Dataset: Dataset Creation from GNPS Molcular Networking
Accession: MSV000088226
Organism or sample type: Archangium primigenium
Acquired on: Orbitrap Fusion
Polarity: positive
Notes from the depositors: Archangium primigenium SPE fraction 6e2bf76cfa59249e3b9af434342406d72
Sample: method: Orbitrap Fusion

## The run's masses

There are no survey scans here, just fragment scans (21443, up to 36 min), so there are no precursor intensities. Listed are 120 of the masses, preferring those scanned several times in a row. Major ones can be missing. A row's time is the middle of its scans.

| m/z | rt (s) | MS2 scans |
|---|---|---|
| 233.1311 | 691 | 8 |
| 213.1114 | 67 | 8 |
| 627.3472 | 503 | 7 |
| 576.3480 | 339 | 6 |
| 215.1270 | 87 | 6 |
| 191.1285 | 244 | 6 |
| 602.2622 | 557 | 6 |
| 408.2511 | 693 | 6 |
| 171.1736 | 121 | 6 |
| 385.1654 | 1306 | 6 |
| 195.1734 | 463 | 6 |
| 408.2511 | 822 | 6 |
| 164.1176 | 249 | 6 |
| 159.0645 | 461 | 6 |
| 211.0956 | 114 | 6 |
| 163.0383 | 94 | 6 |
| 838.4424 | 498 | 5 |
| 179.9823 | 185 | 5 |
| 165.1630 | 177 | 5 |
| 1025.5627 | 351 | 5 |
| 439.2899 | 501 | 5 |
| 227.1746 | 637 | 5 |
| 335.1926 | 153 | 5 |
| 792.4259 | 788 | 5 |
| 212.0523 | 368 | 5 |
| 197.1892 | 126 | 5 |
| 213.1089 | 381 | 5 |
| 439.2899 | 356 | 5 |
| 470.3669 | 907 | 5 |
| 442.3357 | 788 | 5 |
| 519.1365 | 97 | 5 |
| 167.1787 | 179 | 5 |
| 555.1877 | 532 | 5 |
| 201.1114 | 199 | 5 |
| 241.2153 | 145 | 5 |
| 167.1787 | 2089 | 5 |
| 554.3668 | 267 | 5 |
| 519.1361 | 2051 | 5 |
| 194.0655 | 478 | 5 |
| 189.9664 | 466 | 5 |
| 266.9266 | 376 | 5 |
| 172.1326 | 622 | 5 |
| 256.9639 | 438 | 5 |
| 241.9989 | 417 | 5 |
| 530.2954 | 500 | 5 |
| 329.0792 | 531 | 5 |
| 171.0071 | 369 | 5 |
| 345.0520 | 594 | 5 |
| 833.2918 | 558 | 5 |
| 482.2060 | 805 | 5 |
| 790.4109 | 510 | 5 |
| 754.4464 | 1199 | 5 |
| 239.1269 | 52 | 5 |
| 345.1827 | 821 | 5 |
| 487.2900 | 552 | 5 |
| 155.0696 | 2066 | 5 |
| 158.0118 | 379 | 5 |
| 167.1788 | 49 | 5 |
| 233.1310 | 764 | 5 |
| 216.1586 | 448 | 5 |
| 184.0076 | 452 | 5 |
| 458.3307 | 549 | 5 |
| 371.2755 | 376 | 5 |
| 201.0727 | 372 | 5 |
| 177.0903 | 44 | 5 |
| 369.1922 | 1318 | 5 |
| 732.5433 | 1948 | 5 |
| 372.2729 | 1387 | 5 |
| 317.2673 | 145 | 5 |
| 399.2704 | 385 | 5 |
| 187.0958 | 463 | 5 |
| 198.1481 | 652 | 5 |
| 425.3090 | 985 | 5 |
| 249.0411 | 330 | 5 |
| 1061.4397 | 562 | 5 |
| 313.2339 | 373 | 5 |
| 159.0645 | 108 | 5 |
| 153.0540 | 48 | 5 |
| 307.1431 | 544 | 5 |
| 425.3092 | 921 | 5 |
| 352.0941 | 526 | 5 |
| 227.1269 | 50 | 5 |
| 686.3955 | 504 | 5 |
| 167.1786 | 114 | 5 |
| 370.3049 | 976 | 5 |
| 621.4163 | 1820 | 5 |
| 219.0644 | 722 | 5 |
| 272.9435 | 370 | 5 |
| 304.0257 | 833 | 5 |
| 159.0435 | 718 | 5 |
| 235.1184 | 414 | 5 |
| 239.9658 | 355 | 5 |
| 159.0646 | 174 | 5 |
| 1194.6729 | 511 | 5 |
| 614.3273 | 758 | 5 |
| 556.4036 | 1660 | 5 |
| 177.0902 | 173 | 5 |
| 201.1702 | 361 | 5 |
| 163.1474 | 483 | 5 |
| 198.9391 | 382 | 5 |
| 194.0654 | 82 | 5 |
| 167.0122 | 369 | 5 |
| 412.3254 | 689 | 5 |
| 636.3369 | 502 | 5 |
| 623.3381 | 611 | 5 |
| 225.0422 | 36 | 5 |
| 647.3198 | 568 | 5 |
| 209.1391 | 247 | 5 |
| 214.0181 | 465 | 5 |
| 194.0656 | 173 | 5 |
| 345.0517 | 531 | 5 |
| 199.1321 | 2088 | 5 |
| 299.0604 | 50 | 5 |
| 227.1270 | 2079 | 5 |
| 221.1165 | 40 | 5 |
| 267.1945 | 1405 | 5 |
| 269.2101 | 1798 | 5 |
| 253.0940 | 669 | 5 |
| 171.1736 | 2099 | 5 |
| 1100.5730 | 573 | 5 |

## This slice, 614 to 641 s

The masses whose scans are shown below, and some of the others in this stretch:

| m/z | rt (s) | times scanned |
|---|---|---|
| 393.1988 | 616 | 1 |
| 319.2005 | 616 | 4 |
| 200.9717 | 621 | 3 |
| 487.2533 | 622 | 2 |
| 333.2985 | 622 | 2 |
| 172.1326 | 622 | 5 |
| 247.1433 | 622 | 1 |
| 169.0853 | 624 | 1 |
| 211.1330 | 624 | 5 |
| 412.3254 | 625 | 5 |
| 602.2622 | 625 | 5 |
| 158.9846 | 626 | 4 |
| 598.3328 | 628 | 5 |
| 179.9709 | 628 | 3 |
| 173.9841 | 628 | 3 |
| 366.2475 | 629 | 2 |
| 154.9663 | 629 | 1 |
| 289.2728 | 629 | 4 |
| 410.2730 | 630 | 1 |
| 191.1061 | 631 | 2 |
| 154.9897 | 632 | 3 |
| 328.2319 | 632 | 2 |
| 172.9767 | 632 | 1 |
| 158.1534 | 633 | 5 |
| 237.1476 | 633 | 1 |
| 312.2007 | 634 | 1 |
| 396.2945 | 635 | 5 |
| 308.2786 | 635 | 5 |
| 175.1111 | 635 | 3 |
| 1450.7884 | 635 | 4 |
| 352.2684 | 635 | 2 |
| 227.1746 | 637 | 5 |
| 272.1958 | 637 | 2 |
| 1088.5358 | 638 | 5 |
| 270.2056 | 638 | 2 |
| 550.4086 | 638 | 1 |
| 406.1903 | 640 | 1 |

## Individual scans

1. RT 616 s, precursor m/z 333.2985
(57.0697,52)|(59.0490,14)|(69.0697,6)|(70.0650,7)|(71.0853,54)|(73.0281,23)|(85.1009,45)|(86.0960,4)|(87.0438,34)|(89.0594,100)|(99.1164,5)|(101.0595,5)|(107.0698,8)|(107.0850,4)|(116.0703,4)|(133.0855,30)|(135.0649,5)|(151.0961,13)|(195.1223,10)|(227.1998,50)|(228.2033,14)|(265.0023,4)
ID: Tentatively 2-[2-(2-tridecoxyethoxy)ethoxy]ethanol, CCCCCCCCCCCCCOCCOCCOCCO or a related isomer (C19H40O4, [M+H]+). Confidence 0.52.
Possible structures for C19H40O4 [M+H]+ (probability): 2-[2-(2-tridecoxyethoxy)ethoxy]ethanol, CCCCCCCCCCCCCOCCOCCOCCO, p=29% | 2-[2-[2-(11-methyldodecoxy)ethoxy]ethoxy]ethanol, CC(C)CCCCCCCCCCOCCOCCOCCO, p=4% | something else, p=67%
Assigned peaks: 57.0697 C4H9+ | 59.0490 C3H7O+ | 69.0697 C5H9+ | 71.0853 C5H11+ | 73.0281 C3H5O2+ | 85.1009 C6H13+ | 87.0438 C4H7O2+ | 99.1164 C7H15+ | 101.0595 C5H9O2+ | 107.0698 C4H11O3+ | 107.0850 C8H11+ | 135.0649 C5H11O4+ (loss of C14H30) | 151.0961 C6H15O4+ (loss of C13H26)

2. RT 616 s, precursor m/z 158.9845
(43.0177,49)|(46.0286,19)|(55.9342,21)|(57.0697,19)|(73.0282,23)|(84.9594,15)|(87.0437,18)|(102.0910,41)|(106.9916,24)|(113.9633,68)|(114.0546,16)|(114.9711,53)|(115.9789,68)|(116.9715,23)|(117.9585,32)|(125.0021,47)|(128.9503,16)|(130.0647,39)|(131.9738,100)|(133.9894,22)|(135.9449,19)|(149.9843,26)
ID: Reads as iron adduct ion (FeC3H7N2O2+). Confidence 0.97.

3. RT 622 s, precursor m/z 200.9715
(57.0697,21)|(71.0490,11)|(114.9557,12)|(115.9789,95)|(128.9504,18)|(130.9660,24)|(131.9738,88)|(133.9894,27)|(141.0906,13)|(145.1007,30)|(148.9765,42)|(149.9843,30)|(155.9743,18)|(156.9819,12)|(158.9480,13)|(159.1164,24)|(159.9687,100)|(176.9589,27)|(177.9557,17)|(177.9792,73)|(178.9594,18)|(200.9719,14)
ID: Reads as inorganic or metal-containing ion. Confidence 0.80.

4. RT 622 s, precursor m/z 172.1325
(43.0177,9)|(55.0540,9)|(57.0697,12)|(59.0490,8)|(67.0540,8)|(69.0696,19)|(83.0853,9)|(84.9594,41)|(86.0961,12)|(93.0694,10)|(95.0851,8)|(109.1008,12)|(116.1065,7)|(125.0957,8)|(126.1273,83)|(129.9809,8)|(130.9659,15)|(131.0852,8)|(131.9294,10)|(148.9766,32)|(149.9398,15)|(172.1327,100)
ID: C9H18NO2+; most likely C9H17NO2 as [M+H]+. No structure assigned. Confidence 0.97. Likely class: Carboxylic acids and derivatives.
Assigned peaks: 43.0177 C2H3O+ (loss of C7H15NO) | 55.0540 C4H7+ (loss of C5H11NO2) | 57.0697 C4H9+ (loss of C5H9NO2) | 59.0490 C3H7O+ (loss of C6H11NO) | 67.0540 C5H7+ (loss of C4H11NO2) | 69.0696 C5H9+ (loss of C4H9NO2) | 83.0853 C6H11+ (loss of C3H7NO2) | 86.0961 C5H12N+ (loss of C4H6O2) | 93.0694 C7H9+ | 95.0851 C7H11+ (loss of C2H7NO2) | 109.1008 C8H13+ (loss of CH5NO2) | 116.1065 C6H14NO+ (loss of C3H4O) | 125.0957 C8H13O+ (loss of CH5NO) | 126.1273 C8H16N+ (loss of CH2O2) | 172.1327 precursor

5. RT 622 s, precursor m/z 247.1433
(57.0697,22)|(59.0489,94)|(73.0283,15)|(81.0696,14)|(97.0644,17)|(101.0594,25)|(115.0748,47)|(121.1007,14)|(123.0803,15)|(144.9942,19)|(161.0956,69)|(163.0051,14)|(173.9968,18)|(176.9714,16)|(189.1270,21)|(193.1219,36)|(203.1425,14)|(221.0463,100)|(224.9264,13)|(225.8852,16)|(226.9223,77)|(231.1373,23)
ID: Small ions: 123.0803 C8H11O+, 121.1007 C9H13+, 115.0748 C6H11O2+, 101.0594 C5H9O2+, 97.0644 C6H9O+, 81.0696 C6H9+, 73.0283 C3H5O2+, 59.0489 C3H7O+, 57.0697 C4H9+. No confident formula. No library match.

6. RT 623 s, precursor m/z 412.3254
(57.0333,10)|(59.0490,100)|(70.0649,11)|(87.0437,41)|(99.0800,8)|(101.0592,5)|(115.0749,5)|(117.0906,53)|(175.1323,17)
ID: C20H46NO7+; most likely C20H42O7 as [M+NH4]+. No structure assigned. Confidence 0.95. Likely class: Organooxygen compounds.
Possible structures for C20H42O7 [M+NH4]+ (probability): CCOC(C)COC(C)COC(C)COC(C)COC(C)COC(C)CO, p=11% | CCOCC(C)OCC(C)OCC(C)OCC(C)OCC(C)OCC(C)O, p=11% | something else, p=78%
Assigned peaks: 57.0333 C3H5O+ | 59.0490 C3H7O+ | 87.0437 C4H7O2+ | 99.0800 C6H11O+ | 101.0592 C5H9O2+ | 115.0749 C6H11O2+ | 117.0906 C6H13O2+ | 175.1323 C9H19O3+

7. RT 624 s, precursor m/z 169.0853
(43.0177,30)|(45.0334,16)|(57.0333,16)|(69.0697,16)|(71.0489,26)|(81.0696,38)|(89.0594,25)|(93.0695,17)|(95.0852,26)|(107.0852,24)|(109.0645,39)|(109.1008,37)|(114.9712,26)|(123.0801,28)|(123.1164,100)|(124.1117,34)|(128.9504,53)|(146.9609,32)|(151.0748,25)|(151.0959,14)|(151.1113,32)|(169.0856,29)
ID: C9H13O3+; most likely C9H12O3 as [M+H]+. No structure assigned. Confidence 0.96.
Assigned peaks: 43.0177 C2H3O+ (loss of C7H10O2) | 45.0334 C2H5O+ (loss of C7H8O2) | 57.0333 C3H5O+ (loss of C6H8O2) | 69.0697 C5H9+ (loss of C4H4O3) | 71.0489 C4H7O+ (loss of C5H6O2) | 81.0696 C6H9+ (loss of C3H4O3) | 89.0594 C4H9O2+ (loss of C5H4O) | 93.0695 C7H9+ (loss of C2H4O3) | 95.0852 C7H11+ (loss of C2H2O3) | 107.0852 C8H11+ (loss of CH2O3) | 109.0645 C7H9O+ (loss of C2H4O2) | 123.0801 C8H11O+ (loss of CH2O2) | 151.0748 C9H11O2+ (loss of H2O) | 169.0856 precursor

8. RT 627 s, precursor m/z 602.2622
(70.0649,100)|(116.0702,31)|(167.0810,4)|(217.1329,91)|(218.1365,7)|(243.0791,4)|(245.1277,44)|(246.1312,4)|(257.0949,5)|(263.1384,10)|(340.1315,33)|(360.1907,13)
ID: C29H40N5O7S+; most likely C29H39N5O7S as [M+H]+. No structure assigned. Confidence 0.99. Likely class: Polypeptides.
Possible structures for C29H39N5O7S [M+H]+ (probability): CSCCC(NC(=O)C1CCC(=O)N1)C(=O)N1CCCC1C(=O)NC(Cc1ccccc1)C(=O)N1CCCC1C(=O)O (in silico), p=21% | something else, p=79%
Assigned peaks: 70.0649 C4H8N+ | 116.0702 C5H10NO2+ | 167.0810 C8H11N2O2+ | 217.1329 C13H17N2O+ | 245.1277 C14H17N2O2+ | 263.1384 C14H19N2O3+ | 340.1315 C15H22N3O4S+

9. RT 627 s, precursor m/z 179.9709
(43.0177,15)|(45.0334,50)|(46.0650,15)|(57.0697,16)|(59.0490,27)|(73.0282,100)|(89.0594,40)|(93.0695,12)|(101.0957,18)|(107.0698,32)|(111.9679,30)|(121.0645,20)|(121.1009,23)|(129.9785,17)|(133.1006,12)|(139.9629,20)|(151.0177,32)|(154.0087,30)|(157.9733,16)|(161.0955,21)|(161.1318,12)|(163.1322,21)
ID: Small ions: 43.0177 C2H3O+. No confident formula. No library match.

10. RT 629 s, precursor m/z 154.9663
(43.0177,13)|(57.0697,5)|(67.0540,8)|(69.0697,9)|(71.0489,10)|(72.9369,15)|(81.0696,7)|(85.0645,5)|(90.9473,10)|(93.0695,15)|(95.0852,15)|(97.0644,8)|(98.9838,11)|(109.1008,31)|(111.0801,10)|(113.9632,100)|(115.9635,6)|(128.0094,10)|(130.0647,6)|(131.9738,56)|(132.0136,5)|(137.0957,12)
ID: Reads as iron adduct ion (FeC4H5NO2+). Confidence 0.97.

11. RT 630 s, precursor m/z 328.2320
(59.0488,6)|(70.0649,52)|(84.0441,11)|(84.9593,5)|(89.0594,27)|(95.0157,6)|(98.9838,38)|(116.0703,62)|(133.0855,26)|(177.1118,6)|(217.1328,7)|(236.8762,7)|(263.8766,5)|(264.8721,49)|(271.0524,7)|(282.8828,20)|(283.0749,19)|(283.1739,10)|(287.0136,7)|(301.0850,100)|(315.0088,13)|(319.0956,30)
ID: Best ion formula, uncertain: C14H34NO7+. This scan alone may not settle the call. Some main peaks are unassigned, so the spectrum may be mixed.

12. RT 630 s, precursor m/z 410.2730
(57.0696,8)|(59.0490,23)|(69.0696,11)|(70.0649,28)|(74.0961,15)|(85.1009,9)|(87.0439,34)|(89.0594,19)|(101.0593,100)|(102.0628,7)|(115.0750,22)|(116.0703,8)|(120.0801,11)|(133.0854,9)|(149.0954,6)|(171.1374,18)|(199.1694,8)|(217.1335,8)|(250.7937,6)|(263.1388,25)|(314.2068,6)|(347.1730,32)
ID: Small ions: 171.1374 C10H19O2+, 149.0954 C10H13O+, 133.0854 C6H13O3+, 120.0801 C8H10N+, 116.0703 C5H10NO2+, 115.0750 C6H11O2+, 101.0593 C5H9O2+, 89.0594 C4H9O2+, 87.0439 C4H7O2+, 85.1009 C6H13+, 74.0961 C4H12N+, 70.0649 C4H8N+, 69.0696 C5H9+, 59.0490 C3H7O+, 57.0696 C4H9+. Possible markers: 89.0594 (polyethylene glycol unit), 70.0649 (proline immonium). No confident formula. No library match.

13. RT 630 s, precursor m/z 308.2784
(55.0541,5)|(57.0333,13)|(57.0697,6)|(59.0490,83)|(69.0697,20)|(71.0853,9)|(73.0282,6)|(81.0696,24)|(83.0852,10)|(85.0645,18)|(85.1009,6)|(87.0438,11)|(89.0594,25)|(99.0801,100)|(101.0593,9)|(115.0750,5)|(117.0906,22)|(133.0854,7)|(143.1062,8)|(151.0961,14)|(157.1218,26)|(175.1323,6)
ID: C16H38NO4+; most likely C16H34O4 as [M+NH4]+. No structure assigned. Confidence 0.75.
Assigned peaks: 55.0541 C4H7+ | 57.0333 C3H5O+ | 57.0697 C4H9+ | 59.0490 C3H7O+ | 69.0697 C5H9+ | 71.0853 C5H11+ | 73.0282 C3H5O2+ | 81.0696 C6H9+ | 83.0852 C6H11+ | 85.0645 C5H9O+ | 85.1009 C6H13+ | 87.0438 C4H7O2+ | 99.0801 C6H11O+ | 101.0593 C5H9O2+ | 115.0750 C6H11O2+ | 117.0906 C6H13O2+ | 143.1062 C8H15O2+ | 151.0961 C6H15O4+ (loss of C10H23N) | 157.1218 C9H17O2+

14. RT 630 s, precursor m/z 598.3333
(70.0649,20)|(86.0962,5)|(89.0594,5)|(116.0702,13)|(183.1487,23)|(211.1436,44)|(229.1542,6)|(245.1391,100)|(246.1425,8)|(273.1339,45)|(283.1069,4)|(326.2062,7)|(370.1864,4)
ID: Small ions: 116.0702 C5H10NO2+, 89.0594 C4H9O2+, 70.0649 C4H8N+. Possible markers: 70.0649 (proline immonium). No confident formula. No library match.

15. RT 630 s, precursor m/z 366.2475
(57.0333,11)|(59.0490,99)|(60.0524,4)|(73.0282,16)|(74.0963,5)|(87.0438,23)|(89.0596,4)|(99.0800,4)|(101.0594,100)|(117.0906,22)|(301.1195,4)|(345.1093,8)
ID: C17H36NO7+; most likely C17H32O7 as [M+NH4]+. No structure assigned. Confidence 0.78.
Assigned peaks: 57.0333 C3H5O+ | 59.0490 C3H7O+ | 73.0282 C3H5O2+ | 87.0438 C4H7O2+ | 89.0596 C4H9O2+ | 99.0800 C6H11O+ | 101.0594 C5H9O2+ | 117.0906 C6H13O2+

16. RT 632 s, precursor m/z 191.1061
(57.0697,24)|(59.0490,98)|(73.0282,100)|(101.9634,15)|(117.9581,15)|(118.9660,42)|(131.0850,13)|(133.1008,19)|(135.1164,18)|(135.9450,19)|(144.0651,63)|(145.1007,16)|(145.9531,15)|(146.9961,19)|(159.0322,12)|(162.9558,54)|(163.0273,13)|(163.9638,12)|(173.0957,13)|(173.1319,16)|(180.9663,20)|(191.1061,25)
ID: Ion formula C12H15O2+; adduct and structure open.

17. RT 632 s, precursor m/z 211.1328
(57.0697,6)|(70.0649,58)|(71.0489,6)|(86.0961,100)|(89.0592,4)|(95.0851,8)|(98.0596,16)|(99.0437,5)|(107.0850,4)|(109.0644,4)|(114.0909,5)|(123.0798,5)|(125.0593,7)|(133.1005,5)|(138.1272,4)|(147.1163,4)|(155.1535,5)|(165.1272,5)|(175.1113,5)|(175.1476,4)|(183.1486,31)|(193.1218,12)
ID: Mass differences fit H2O to 193.1218. Small ions: 165.1272 C11H17O+, 125.0593 C7H9O2+, 99.0437 C5H7O2+, 95.0851 C7H11+, 86.0961 C5H12N+, 71.0489 C4H7O+, 57.0697 C4H9+. Possible markers: 86.0961 (leucine or isoleucine immonium). No confident formula. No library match.

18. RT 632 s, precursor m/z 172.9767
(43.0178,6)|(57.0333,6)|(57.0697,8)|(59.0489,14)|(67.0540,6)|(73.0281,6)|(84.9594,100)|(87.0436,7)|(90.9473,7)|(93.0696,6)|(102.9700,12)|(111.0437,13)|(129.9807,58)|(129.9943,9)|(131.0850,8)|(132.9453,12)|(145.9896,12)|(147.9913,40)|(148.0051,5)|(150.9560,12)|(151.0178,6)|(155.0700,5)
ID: No confident formula. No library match.

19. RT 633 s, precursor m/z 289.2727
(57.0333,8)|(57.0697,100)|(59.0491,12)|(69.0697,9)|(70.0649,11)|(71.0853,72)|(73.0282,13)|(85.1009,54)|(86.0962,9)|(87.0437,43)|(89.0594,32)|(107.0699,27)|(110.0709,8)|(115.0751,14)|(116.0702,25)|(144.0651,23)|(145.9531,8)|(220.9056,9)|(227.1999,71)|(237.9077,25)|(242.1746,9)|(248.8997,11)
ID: Small ions: 107.0699 C4H11O3+, 89.0594 C4H9O2+, 87.0437 C4H7O2+, 86.0962 C5H12N+, 85.1009 C6H13+, 73.0282 C3H5O2+, 71.0853 C5H11+, 70.0649 C4H8N+, 69.0697 C5H9+, 59.0491 C3H7O+, 57.0697 C4H9+, 57.0333 C3H5O+. Possible markers: 89.0594 (polyethylene glycol unit). No confident formula. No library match.

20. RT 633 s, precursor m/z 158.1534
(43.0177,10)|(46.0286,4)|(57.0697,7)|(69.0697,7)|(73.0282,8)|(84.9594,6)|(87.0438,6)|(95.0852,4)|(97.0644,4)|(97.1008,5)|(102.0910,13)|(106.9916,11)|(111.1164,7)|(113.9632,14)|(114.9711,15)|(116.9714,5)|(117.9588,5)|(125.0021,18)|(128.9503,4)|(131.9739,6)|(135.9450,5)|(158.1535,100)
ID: C9H20NO+; most likely C9H19NO as [M+H]+. No structure assigned.

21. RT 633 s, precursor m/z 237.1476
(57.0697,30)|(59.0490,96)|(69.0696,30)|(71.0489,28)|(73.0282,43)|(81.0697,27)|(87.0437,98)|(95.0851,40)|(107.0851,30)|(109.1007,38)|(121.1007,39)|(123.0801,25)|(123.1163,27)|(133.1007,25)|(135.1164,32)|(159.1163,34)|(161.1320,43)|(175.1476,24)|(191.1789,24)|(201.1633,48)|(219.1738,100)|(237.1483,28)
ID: C14H21O3+; most likely C14H20O3 as [M+H]+. No structure assigned. Confidence 0.96.
Assigned peaks: 57.0697 C4H9+ (loss of C10H12O3) | 59.0490 C3H7O+ (loss of C11H14O2) | 69.0696 C5H9+ (loss of C9H12O3) | 71.0489 C4H7O+ (loss of C10H14O2) | 73.0282 C3H5O2+ (loss of C11H16O) | 81.0697 C6H9+ (loss of C8H12O3) | 87.0437 C4H7O2+ (loss of C10H14O) | 95.0851 C7H11+ (loss of C7H10O3) | 107.0851 C8H11+ (loss of C6H10O3) | 109.1007 C8H13+ (loss of C6H8O3) | 121.1007 C9H13+ (loss of C5H8O3) | 123.0801 C8H11O+ (loss of C6H10O2) | 123.1163 C9H15+ (loss of C5H6O3) | 133.1007 C10H13+ (loss of C4H8O3) | 135.1164 C10H15+ (loss of C4H6O3) | 159.1163 C12H15+ (loss of C2H6O3) | 161.1320 C12H17+ (loss of C2H4O3) | 175.1476 C13H19+ (loss of CH2O3) | 237.1483 precursor

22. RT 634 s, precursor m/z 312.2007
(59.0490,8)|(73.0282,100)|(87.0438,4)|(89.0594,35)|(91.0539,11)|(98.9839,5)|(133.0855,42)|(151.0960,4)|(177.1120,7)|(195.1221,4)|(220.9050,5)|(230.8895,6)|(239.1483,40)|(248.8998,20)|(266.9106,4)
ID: C13H30NO7+; most likely C13H26O7 as [M+NH4]+. No structure assigned. Confidence 0.96.
Assigned peaks: 59.0490 C3H7O+ | 73.0282 C3H5O2+ | 87.0438 C4H7O2+ | 89.0594 C4H9O2+ | 91.0539 C7H7+ | 133.0855 C6H13O3+ (loss of C7H17NO4) | 151.0960 C6H15O4+ (loss of C7H15NO3) | 177.1120 C8H17O4+ (loss of C5H13NO3) | 195.1221 C8H19O5+ (loss of C5H11NO2) | 239.1483 C10H23O6+ (loss of C3H7NO)

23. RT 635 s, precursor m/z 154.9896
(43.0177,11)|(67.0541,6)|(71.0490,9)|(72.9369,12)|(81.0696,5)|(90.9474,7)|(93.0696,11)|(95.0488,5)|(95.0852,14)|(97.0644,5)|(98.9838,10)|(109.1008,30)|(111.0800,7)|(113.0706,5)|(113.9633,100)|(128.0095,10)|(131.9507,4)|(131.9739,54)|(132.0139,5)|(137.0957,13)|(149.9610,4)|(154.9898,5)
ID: Reads as iron adduct ion (FeC4H7N2O+). Confidence 0.95.

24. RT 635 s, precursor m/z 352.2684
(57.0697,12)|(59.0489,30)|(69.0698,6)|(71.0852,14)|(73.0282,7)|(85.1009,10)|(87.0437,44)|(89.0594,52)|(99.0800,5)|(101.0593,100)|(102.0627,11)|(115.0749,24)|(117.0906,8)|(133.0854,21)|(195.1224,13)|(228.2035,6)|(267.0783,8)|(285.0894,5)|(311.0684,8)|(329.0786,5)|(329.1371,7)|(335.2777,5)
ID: C17H38NO6+; most likely C17H34O6 as [M+NH4]+. No structure assigned. Confidence 0.89.
Assigned peaks: 57.0697 C4H9+ | 59.0489 C3H7O+ | 69.0698 C5H9+ | 71.0852 C5H11+ | 73.0282 C3H5O2+ | 85.1009 C6H13+ | 87.0437 C4H7O2+ | 89.0594 C4H9O2+ | 99.0800 C6H11O+ | 101.0593 C5H9O2+ | 115.0749 C6H11O2+ | 117.0906 C6H13O2+ | 133.0854 C6H13O3+ | 195.1224 C8H19O5+ (loss of C9H19NO)

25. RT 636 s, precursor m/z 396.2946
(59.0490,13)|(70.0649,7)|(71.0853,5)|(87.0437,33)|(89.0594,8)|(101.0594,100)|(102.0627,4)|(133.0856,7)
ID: C19H42NO7+; most likely C19H38O7 as [M+NH4]+. No structure assigned. Confidence 0.85.
Assigned peaks: 59.0490 C3H7O+ | 71.0853 C5H11+ | 87.0437 C4H7O2+ | 89.0594 C4H9O2+ | 101.0594 C5H9O2+ | 133.0856 C6H13O3+

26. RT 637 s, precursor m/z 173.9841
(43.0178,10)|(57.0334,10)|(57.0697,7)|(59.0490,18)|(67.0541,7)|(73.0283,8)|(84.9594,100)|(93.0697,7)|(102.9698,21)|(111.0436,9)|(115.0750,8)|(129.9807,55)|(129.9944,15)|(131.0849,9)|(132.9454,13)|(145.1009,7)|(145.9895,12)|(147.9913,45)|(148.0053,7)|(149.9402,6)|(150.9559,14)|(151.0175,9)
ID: Mass differences fit CO to 145.9895, CO2 to 129.9944. Small ions: 43.0178 C2H3O+. No confident formula. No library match.

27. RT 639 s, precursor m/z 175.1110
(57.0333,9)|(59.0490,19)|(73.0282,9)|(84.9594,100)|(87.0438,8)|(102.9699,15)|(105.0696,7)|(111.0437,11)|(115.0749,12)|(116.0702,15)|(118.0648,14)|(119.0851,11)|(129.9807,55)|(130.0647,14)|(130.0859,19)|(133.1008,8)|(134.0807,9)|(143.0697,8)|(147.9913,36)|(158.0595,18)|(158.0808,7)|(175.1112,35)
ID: Best ion formula, uncertain: C12H15O+. May be an in-source fragment. Some main peaks are unassigned, so the spectrum may be mixed.

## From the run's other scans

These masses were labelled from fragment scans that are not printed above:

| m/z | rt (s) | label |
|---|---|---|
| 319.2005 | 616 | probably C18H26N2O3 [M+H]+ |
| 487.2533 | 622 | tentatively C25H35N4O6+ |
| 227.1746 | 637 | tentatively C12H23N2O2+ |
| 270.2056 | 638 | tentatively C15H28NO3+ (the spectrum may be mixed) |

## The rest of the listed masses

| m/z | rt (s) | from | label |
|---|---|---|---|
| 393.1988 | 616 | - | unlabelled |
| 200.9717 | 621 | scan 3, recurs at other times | probably an inorganic or metal-containing ion (perhaps background, or a peak's tail) |
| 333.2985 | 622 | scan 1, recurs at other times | tentatively 2-[2-(2-tridecoxyethoxy)ethoxy]ethanol or an isomer, C19H40O4 [M+H]+, usually a lab contaminant (perhaps background, or a peak's tail) |
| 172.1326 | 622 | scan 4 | probably C9H17NO2 [M+H]+ |
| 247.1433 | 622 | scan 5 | unlabelled |
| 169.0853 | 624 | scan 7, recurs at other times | probably C9H12O3 [M+H]+ (perhaps background, or a peak's tail) |
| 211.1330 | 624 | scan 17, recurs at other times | unlabelled (perhaps background, or a peak's tail) |
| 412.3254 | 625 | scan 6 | probably C20H42O7 [M+NH4]+ |
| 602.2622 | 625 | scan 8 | probably C29H39N5O7S [M+H]+ |
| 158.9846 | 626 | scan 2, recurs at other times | probably an iron adduct ion (perhaps background, or a peak's tail) |
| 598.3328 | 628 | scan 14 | unlabelled |
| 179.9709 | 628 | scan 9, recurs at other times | unlabelled (perhaps background, or a peak's tail) |
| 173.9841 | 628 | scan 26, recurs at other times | unlabelled (perhaps background, or a peak's tail) |
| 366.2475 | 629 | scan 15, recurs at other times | probably C17H32O7 [M+NH4]+ (perhaps background, or a peak's tail) |
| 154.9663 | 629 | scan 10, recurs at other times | probably an iron adduct ion (perhaps background, or a peak's tail) |
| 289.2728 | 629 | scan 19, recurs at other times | unlabelled (perhaps background, or a peak's tail) |
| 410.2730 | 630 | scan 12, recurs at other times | unlabelled (perhaps background, or a peak's tail) |
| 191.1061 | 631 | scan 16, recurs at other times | probably C12H15O2+ (perhaps background, or a peak's tail) |
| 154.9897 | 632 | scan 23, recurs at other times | probably an iron adduct ion (perhaps background, or a peak's tail) |
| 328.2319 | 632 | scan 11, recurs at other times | tentatively C14H34NO7+ (the spectrum may be mixed) (perhaps background, or a peak's tail) |
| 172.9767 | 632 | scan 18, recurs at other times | unlabelled (perhaps background, or a peak's tail) |
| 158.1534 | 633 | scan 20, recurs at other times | probably C9H19NO [M+H]+ (perhaps background, or a peak's tail) |
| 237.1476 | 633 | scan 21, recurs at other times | probably C14H20O3 [M+H]+ (perhaps background, or a peak's tail) |
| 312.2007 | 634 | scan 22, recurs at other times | probably C13H26O7 [M+NH4]+ (perhaps background, or a peak's tail) |
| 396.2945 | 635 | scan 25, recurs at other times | probably C19H38O7 [M+NH4]+ (perhaps background, or a peak's tail) |
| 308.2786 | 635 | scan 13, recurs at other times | probably C16H34O4 [M+NH4]+ (perhaps background, or a peak's tail) |
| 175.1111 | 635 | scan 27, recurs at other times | tentatively C12H15O+ (the spectrum may be mixed) (perhaps background, or a peak's tail) |
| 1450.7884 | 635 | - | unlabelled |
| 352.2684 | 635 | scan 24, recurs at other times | probably C17H34O6 [M+NH4]+ (perhaps background, or a peak's tail) |
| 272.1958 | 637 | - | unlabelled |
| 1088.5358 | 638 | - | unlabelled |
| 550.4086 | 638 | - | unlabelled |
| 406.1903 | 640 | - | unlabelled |